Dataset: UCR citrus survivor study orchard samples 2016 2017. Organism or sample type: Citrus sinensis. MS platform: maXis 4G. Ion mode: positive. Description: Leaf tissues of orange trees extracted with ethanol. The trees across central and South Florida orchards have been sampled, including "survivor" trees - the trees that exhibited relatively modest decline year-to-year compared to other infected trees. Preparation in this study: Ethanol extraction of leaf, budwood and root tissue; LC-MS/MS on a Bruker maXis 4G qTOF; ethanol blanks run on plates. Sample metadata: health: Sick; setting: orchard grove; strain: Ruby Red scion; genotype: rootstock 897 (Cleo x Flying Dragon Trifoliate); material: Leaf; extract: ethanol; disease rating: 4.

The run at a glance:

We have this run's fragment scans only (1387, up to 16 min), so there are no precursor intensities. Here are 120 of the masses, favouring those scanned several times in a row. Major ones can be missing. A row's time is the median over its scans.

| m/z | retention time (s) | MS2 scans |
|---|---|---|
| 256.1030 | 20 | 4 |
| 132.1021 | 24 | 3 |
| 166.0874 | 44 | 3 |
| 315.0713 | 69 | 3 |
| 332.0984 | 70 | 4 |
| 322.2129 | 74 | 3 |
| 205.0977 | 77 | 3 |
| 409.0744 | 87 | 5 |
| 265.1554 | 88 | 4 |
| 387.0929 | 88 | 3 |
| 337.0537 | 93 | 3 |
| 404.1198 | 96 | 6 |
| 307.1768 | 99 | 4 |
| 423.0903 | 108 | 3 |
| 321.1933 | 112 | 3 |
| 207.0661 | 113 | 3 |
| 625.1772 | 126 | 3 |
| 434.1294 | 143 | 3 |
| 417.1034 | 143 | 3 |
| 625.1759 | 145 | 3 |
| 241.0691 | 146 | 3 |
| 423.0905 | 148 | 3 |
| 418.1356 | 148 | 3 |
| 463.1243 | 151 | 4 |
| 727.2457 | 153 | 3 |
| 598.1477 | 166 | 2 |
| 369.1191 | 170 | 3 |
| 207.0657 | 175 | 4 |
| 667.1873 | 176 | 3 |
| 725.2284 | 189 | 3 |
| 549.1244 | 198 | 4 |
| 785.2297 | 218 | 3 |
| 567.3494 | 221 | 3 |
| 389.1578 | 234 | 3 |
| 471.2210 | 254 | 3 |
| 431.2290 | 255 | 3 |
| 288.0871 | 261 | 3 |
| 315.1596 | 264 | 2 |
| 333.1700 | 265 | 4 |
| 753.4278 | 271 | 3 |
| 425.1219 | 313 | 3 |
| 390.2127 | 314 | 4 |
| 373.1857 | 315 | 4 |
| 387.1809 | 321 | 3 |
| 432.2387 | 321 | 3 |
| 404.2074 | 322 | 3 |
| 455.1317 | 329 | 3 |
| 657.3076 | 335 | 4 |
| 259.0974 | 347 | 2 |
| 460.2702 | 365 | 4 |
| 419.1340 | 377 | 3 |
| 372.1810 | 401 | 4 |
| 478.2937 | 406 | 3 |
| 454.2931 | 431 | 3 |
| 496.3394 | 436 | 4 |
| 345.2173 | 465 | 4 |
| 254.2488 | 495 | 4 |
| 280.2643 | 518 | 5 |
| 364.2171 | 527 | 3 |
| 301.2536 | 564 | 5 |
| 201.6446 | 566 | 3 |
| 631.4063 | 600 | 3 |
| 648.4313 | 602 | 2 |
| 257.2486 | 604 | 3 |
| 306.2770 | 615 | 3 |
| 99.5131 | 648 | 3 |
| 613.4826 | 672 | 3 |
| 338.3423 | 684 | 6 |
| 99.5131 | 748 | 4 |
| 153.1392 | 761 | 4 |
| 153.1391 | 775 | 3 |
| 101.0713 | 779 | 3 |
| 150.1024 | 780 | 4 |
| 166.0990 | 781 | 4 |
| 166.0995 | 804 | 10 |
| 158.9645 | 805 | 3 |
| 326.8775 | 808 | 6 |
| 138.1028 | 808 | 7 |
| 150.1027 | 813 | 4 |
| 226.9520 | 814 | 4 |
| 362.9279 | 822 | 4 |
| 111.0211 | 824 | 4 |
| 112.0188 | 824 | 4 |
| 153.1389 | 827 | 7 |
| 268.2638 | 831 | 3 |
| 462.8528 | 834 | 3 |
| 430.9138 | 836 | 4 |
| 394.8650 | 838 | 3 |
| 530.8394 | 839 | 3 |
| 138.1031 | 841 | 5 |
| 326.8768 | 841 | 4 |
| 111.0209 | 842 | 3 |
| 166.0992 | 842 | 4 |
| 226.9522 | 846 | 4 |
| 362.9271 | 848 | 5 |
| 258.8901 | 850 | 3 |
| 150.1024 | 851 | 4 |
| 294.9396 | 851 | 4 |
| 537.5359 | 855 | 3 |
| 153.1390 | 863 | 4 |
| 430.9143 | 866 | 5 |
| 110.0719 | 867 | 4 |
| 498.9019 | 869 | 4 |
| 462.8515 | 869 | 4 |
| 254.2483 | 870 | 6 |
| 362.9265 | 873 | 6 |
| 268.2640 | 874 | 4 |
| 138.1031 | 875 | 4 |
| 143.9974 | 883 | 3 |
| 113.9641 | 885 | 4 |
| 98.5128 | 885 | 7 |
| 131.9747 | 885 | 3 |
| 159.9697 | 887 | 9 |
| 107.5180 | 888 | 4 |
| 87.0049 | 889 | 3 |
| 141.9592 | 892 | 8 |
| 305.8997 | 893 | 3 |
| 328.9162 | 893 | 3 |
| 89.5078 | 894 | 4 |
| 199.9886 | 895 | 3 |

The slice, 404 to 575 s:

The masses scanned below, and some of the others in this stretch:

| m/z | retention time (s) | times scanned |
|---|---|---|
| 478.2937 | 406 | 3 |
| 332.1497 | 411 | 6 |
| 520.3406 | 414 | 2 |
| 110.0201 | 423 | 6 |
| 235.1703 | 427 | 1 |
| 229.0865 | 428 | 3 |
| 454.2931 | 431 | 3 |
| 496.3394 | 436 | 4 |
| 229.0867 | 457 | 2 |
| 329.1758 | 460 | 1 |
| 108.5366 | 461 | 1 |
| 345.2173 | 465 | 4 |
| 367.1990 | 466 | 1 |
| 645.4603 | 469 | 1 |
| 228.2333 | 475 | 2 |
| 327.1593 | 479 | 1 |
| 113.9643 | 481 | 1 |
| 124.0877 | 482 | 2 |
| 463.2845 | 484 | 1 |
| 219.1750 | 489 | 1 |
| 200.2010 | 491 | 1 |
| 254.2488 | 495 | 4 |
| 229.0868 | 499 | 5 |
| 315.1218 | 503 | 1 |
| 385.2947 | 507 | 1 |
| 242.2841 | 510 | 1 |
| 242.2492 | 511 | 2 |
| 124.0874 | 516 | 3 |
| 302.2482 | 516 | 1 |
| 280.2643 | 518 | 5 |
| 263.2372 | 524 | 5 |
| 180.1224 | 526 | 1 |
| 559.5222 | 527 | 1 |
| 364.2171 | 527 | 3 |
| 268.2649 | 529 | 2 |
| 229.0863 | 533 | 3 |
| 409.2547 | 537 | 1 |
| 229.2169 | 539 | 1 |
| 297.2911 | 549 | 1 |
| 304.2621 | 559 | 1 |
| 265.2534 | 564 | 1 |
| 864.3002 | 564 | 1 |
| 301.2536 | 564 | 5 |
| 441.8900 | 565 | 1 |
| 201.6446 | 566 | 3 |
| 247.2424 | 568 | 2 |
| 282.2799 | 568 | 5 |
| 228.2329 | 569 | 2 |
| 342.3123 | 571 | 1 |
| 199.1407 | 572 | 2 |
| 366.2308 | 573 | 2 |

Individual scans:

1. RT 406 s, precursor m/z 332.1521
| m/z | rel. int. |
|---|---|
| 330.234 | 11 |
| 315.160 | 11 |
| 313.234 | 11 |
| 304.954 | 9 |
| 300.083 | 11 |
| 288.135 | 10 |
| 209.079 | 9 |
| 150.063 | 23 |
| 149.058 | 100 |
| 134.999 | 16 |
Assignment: Ion formula C18H22NO5+; adduct and structure open. A better scan would help confirm this. Some main peaks are unassigned, so the spectrum may be mixed.

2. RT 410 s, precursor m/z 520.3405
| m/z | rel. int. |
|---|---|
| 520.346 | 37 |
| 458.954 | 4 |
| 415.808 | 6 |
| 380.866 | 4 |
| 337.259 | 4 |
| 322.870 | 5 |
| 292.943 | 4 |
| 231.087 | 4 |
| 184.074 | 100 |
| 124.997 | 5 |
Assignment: Tentatively the lipid LPC 18:2 (C26H50NO7P, [M+H]+). (p = 0.58)

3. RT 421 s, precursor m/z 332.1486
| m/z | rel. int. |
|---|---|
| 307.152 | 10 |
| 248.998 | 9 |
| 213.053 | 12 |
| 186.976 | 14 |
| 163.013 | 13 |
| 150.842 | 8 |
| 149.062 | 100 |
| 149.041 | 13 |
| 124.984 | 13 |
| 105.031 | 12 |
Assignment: Ion formula probably C18H22NO5+. A better scan would help confirm this. Some main peaks are unassigned, so the spectrum may be mixed.

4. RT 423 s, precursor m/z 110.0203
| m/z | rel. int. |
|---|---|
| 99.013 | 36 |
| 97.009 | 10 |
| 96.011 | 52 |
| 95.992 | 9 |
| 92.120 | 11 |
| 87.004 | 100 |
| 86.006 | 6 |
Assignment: Reads as inorganic or metal-containing ion. A better scan would help confirm this. (p = 0.90)

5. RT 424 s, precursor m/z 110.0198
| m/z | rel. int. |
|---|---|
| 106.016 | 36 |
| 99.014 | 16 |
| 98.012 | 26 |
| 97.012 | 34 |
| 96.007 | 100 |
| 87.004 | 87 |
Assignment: Reads as inorganic or metal-containing ion. A better scan would help confirm this. (p = 0.80)

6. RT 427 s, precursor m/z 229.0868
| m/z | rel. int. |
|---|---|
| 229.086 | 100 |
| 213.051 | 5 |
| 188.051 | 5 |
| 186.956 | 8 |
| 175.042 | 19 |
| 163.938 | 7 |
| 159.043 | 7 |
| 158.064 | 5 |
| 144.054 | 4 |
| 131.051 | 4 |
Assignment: Ion formula C14H13O3+; adduct and structure open. A better scan would help confirm this.

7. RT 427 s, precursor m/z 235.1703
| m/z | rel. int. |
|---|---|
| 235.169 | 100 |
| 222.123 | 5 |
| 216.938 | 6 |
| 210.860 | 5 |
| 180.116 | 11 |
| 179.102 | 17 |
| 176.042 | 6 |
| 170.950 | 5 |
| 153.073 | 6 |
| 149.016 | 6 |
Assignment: Ion formula C15H23O2+; adduct and structure open. A better scan would help confirm this.

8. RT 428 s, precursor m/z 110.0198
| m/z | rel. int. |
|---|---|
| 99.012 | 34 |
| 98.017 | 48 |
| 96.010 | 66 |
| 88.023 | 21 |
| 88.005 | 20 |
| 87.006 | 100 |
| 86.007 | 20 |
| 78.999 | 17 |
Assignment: Reads as inorganic or metal-containing ion. (p = 0.81)

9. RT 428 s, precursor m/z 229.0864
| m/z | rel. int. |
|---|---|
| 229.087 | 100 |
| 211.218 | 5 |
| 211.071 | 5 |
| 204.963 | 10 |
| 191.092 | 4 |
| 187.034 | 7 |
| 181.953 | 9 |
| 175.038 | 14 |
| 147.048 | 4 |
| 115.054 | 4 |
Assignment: Ion formula probably C14H13O3+.

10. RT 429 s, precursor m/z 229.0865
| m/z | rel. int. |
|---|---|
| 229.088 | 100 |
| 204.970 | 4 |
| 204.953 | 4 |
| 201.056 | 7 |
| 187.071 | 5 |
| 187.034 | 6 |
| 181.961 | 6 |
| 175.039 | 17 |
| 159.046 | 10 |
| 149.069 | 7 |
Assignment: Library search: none. Formula: undetermined. Neutral losses: C2H4 to 201.056.

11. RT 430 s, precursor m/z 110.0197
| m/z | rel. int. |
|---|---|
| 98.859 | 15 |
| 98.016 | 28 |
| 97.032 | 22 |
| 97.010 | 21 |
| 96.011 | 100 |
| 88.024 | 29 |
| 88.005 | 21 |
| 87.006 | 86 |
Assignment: Reads as inorganic or metal-containing ion. A better scan would help confirm this. (p = 0.80)

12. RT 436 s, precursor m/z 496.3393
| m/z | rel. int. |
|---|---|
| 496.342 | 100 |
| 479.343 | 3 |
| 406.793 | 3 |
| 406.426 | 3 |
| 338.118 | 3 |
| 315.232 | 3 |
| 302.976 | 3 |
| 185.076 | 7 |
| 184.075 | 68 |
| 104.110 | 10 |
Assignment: Ion formula C24H51NO7P+; adduct and structure open. (p = 0.98) Likely class: Glycerophospholipids.

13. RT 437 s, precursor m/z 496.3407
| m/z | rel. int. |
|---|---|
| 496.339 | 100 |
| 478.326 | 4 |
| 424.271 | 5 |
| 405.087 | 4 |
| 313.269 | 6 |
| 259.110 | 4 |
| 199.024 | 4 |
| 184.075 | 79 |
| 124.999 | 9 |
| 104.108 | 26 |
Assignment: Ion formula C24H51NO7P+; adduct and structure open. A better scan would help confirm this. (p = 0.97)

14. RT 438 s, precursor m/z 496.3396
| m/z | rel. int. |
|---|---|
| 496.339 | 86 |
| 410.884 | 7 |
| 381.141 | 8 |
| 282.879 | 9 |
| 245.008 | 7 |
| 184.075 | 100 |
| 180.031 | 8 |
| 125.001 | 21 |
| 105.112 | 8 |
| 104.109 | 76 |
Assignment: Ion formula C24H51NO7P+; adduct and structure open. A better scan would help confirm this. (p = 0.97)

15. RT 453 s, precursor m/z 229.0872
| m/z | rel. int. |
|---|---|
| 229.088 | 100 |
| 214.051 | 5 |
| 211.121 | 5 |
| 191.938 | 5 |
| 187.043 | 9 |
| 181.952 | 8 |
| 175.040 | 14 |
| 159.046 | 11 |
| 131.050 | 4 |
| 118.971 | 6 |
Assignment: Ion formula C14H13O3+; adduct and structure open. A better scan would help confirm this.

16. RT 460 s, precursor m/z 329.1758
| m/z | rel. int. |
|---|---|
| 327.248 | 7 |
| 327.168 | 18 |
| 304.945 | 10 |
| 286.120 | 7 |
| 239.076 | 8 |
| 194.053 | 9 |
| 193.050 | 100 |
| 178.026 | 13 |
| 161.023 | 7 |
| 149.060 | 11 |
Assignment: C20H25O4+; most likely C20H24O4 as [M+H]+. No structure assigned. (p = 0.86). Likely class: Coumarins and derivatives.
Structure candidates for C20H24O4 [M+H]+, most likely first:
- 8% COc1ccc2cc(OCC=C(C)CCC=C(C)C)c(=O)oc2c1
- 8% COc1cc2oc(=O)ccc2cc1OCC=C(C)CCC=C(C)C
- 7% COc1cc2ccc(=O)oc2cc1OCC=C(C)CCC=C(C)C
- 77% not listed

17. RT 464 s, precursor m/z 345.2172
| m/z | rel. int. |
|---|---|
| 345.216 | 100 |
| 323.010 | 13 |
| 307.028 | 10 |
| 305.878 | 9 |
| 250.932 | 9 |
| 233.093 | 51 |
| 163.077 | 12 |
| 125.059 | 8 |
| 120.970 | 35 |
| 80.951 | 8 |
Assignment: [M+Na]+ of C16H35O4P; a weak lead is Bis(2-ethylhexyl) phosphate, CCCCC(CC)COP(=O)(O)OCC(CC)CCCC or something close to it.

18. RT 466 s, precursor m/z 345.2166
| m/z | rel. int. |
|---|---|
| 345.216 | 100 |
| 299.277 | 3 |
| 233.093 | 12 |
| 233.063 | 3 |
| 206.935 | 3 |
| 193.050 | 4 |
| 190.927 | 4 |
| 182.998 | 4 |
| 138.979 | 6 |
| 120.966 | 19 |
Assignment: Ion formula probably C16H35NaO4P+.

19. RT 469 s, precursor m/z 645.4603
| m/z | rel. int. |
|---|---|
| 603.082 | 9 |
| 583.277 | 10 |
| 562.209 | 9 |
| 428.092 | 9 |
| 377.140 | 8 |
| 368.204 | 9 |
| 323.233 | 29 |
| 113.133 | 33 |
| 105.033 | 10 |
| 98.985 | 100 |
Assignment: Appears at about the same time as scan 17, and together they fit one molecule, C16H35O4P, as [M+Na]+ there and [2M+H]+ here. The ion is then C32H71O8P2+.

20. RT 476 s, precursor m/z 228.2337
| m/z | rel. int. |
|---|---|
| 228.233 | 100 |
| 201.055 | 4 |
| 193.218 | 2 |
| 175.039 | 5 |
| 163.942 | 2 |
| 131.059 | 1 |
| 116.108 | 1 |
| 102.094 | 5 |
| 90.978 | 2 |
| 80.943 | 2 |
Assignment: Ion formula probably C14H30NO+. This spectrum alone may not be enough to confirm it.

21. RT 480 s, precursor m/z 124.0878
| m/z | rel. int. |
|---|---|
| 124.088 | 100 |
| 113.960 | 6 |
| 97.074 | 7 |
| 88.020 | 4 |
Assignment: Ion formula probably C6H10N3+. A better scan would help confirm this.

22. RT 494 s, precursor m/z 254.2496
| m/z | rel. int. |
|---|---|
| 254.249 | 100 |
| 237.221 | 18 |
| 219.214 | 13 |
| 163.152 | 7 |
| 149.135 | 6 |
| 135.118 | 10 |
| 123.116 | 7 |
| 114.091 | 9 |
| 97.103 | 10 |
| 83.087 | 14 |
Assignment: Ion formula probably C16H32NO+.

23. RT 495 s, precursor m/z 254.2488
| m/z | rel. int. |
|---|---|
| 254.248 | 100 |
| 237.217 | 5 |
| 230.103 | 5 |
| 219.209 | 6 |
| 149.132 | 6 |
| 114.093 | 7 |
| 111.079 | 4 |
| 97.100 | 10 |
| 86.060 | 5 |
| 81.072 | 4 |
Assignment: Tentatively the lipid FA 16:1 amide (C16H31NO, [M+H]+).

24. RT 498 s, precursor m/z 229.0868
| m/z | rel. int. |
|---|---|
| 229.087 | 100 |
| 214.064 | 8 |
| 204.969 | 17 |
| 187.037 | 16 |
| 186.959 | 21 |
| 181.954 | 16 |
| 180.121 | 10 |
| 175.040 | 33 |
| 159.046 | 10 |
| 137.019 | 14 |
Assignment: Ion formula probably C14H13O3+.

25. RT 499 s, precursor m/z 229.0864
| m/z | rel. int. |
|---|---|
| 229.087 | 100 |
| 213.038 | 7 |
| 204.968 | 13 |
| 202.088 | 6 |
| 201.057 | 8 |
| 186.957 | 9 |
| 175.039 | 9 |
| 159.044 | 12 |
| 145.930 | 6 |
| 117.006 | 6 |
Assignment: Ion formula C14H13O3+; adduct and structure open. A better scan would help confirm this.

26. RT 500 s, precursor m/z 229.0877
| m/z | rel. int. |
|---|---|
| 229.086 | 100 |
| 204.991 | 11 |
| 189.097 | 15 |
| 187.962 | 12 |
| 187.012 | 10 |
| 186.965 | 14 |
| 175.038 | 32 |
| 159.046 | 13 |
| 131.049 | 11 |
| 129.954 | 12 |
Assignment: Ion formula C14H13O3+; adduct and structure open. A better scan would help confirm this.

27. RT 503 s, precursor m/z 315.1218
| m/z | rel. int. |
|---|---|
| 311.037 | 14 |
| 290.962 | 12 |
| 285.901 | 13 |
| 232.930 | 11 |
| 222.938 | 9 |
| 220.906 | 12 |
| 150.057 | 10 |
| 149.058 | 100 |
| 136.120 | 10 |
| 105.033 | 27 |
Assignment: Ion formula probably C18H19O5+. Some main peaks are unassigned, so the spectrum may be mixed.

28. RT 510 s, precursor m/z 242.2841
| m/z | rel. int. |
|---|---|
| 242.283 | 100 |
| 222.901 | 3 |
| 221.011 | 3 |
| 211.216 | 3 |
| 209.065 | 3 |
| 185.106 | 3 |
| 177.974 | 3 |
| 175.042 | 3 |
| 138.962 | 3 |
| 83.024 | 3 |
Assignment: Ion formula probably C16H36N+.

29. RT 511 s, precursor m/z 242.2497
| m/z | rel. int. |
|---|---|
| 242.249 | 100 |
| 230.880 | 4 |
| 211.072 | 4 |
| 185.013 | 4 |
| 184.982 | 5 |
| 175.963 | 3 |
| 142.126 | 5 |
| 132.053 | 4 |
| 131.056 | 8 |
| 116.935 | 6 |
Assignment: Ion formula probably C15H32NO+. A better scan would help confirm this.

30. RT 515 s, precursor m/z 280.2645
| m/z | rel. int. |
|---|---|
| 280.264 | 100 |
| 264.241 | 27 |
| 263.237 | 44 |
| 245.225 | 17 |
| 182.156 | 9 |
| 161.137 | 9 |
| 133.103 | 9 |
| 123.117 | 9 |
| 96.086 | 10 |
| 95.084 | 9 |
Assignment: Tentatively the lipid FA 18:2 amide (C18H33NO, [M+H]+).

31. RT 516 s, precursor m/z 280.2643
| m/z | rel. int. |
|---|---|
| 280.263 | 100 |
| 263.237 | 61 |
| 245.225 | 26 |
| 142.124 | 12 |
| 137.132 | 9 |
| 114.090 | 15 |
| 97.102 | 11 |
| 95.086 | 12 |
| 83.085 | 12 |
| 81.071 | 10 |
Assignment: Tentatively the lipid FA 18:2 amide (C18H33NO, [M+H]+). (p = 0.69)

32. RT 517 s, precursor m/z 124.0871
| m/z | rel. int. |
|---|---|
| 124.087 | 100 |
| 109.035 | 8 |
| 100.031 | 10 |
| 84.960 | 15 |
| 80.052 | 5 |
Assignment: Ion formula probably C6H10N3+. A better scan would help confirm this.

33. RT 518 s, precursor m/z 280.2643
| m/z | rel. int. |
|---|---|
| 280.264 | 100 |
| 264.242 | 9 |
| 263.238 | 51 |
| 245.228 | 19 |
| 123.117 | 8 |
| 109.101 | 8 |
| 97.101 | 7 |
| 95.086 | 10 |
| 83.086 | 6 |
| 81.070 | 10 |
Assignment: Probably FA 18:2 amide, C18H33NO, as [M+H]+. (p = 0.82)

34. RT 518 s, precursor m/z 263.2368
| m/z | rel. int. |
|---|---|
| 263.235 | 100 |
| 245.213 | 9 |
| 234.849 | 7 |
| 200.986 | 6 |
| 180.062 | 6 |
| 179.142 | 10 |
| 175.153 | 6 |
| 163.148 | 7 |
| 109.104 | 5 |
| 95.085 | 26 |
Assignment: Ion formula probably C18H31O+.

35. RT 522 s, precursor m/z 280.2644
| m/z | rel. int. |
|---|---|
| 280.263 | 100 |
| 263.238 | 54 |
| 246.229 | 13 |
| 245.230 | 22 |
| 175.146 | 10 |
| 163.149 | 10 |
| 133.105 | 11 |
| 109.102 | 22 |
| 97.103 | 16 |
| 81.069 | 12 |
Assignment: Tentatively the lipid FA 18:2 amide (C18H33NO, [M+H]+). (p = 0.58)

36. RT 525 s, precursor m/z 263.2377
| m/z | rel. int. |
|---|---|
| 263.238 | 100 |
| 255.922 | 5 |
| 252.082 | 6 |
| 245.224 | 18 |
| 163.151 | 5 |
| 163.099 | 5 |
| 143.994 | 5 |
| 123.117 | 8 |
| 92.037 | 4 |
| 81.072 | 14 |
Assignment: Ion formula probably C18H31O+.

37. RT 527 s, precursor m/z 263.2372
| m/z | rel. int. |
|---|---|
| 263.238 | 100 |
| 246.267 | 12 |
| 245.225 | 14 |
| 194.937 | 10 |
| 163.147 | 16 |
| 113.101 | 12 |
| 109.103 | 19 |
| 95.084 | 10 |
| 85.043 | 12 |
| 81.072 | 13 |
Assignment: Ion formula C18H31O+; adduct and structure open.

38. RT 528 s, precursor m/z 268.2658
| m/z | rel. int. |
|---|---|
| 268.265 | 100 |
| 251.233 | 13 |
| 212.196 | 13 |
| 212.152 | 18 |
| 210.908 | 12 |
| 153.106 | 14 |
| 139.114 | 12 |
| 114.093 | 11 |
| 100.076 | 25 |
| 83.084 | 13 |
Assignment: Ion formula probably C17H34NO+. A better scan would help confirm this.

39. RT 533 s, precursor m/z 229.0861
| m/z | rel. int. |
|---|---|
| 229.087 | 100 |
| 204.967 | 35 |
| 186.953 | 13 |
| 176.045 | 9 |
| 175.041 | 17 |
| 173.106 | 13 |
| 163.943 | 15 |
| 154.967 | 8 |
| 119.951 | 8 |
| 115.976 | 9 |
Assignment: Ion formula C14H13O3+; adduct and structure open. A better scan would help confirm this.

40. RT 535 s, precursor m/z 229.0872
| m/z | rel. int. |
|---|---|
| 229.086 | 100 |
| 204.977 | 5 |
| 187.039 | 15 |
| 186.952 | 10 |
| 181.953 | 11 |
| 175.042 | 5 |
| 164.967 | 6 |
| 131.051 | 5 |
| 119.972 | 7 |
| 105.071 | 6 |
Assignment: Ion formula C14H13O3+; adduct and structure open. A better scan would help confirm this.

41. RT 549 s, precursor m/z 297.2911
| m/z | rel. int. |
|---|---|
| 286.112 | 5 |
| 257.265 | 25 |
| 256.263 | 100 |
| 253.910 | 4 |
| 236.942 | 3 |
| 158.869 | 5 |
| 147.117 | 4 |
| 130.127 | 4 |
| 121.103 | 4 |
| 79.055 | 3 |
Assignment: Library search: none. Candidate ion formulas, none certain: C18H37N2O+ 0.30.

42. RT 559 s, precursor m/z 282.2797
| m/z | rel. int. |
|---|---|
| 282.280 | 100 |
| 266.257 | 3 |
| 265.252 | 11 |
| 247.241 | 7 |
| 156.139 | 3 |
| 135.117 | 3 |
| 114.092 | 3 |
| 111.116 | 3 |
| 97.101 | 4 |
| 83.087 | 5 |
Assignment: Ion formula C18H36NO+; adduct and structure open. (p = 0.99) Likely class: Fatty Acyls.

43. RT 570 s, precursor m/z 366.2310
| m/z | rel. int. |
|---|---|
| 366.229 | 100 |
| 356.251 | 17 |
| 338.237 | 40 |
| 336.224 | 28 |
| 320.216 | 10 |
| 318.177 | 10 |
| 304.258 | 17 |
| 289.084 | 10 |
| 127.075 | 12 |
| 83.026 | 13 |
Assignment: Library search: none. Formula: undetermined. Neutral losses: CO to 338.237.

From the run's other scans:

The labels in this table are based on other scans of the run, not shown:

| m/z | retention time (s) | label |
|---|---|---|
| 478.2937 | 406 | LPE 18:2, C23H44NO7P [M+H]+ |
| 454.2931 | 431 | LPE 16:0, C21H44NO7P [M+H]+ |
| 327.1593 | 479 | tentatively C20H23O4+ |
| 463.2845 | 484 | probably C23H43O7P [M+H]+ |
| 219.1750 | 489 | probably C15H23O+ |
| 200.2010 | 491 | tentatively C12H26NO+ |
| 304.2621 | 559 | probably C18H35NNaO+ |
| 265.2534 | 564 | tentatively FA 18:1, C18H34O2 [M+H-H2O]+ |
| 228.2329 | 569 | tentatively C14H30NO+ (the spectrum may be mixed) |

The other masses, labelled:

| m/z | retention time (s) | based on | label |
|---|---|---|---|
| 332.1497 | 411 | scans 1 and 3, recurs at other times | probably C18H22NO5+ (the spectrum may be mixed) (perhaps background, or a peak's tail) |
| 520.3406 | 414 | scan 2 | tentatively LPC 18:2, C26H50NO7P [M+H]+ |
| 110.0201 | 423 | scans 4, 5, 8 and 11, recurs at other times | probably an inorganic or metal-containing ion (perhaps background, or a peak's tail) |
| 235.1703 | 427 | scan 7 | probably C15H23O2+ |
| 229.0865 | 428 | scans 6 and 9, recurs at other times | probably C14H13O3+ (perhaps background, or a peak's tail) |
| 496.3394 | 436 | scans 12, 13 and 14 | C24H51NO7P+ |
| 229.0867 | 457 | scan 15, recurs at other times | probably C14H13O3+ (perhaps background, or a peak's tail) |
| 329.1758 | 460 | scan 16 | probably C20H24O4 [M+H]+ |
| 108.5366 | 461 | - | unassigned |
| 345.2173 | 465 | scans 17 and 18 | tentatively Bis(2-ethylhexyl) phosphate or an isomer, C16H35O4P [M+Na]+, usually a lab contaminant |
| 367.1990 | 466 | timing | probably [M+2Na-H]+ of the molecule that gives 345.2173 (tentatively Bis(2-ethylhexyl) phosphate or an isomer), usually a lab contaminant |
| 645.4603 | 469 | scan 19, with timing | probably [2M+H]+ of the molecule that gives 345.2173 (tentatively Bis(2-ethylhexyl) phosphate or an isomer), usually a lab contaminant |
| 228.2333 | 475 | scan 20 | tentatively C14H30NO+ |
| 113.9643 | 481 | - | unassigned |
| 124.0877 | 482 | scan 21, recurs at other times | tentatively C6H10N3+ (perhaps background, or a peak's tail) |
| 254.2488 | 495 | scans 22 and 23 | tentatively FA 16:1 amide, C16H31NO [M+H]+ |
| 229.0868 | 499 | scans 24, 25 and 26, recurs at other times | tentatively C14H13O3+ (perhaps background, or a peak's tail) |
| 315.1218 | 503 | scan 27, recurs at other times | tentatively C18H19O5+ (the spectrum may be mixed) (perhaps background, or a peak's tail) |
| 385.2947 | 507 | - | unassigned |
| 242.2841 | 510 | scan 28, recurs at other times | tentatively C16H36N+ (perhaps background, or a peak's tail) |
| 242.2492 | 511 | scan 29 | tentatively C15H32NO+ |
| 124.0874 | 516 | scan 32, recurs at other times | tentatively C6H10N3+ (perhaps background, or a peak's tail) |
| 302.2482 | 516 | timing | probably [M+Na]+ of the molecule that gives 280.2643 (likely FA 18:2 amide) |
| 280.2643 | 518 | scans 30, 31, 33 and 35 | likely FA 18:2 amide, C18H33NO [M+H]+ |
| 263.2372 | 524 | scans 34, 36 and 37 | tentatively C18H31O+ |
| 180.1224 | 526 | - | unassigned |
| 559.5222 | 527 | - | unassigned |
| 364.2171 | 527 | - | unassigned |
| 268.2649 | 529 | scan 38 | tentatively C17H34NO+ |
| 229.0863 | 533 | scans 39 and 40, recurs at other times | probably C14H13O3+ (perhaps background, or a peak's tail) |
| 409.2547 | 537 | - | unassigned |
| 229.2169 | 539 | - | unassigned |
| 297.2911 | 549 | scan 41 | unassigned |
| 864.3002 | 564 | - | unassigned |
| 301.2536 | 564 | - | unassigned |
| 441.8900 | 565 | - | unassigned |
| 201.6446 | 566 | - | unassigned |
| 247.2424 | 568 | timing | probably [M+H-2H2O]+ of the molecule that gives 265.2534 (tentatively FA 18:1) |
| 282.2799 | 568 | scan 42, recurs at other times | C18H36NO+ (perhaps background, or a peak's tail) |
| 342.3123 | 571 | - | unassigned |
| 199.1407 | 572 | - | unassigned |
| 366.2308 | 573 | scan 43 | unassigned |

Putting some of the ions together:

- At 465 s, 3 masses probably come from one molecule, tentatively Bis(2-ethylhexyl) phosphate or an isomer (C16H35O4P), usually a lab contaminant: 345.2173 [M+Na]+, 367.1990 [M+2Na-H]+ and 645.4603 [2M+H]+.
- At 518 s, 2 masses probably come from one molecule, likely FA 18:2 amide (C18H33NO): 280.2643 [M+H]+ and 302.2482 [M+Na]+.
- At 564 s, 2 masses probably come from one molecule, tentatively FA 18:1 (C18H34O2): 265.2534 [M+H-H2O]+ and 247.2424 [M+H-2H2O]+.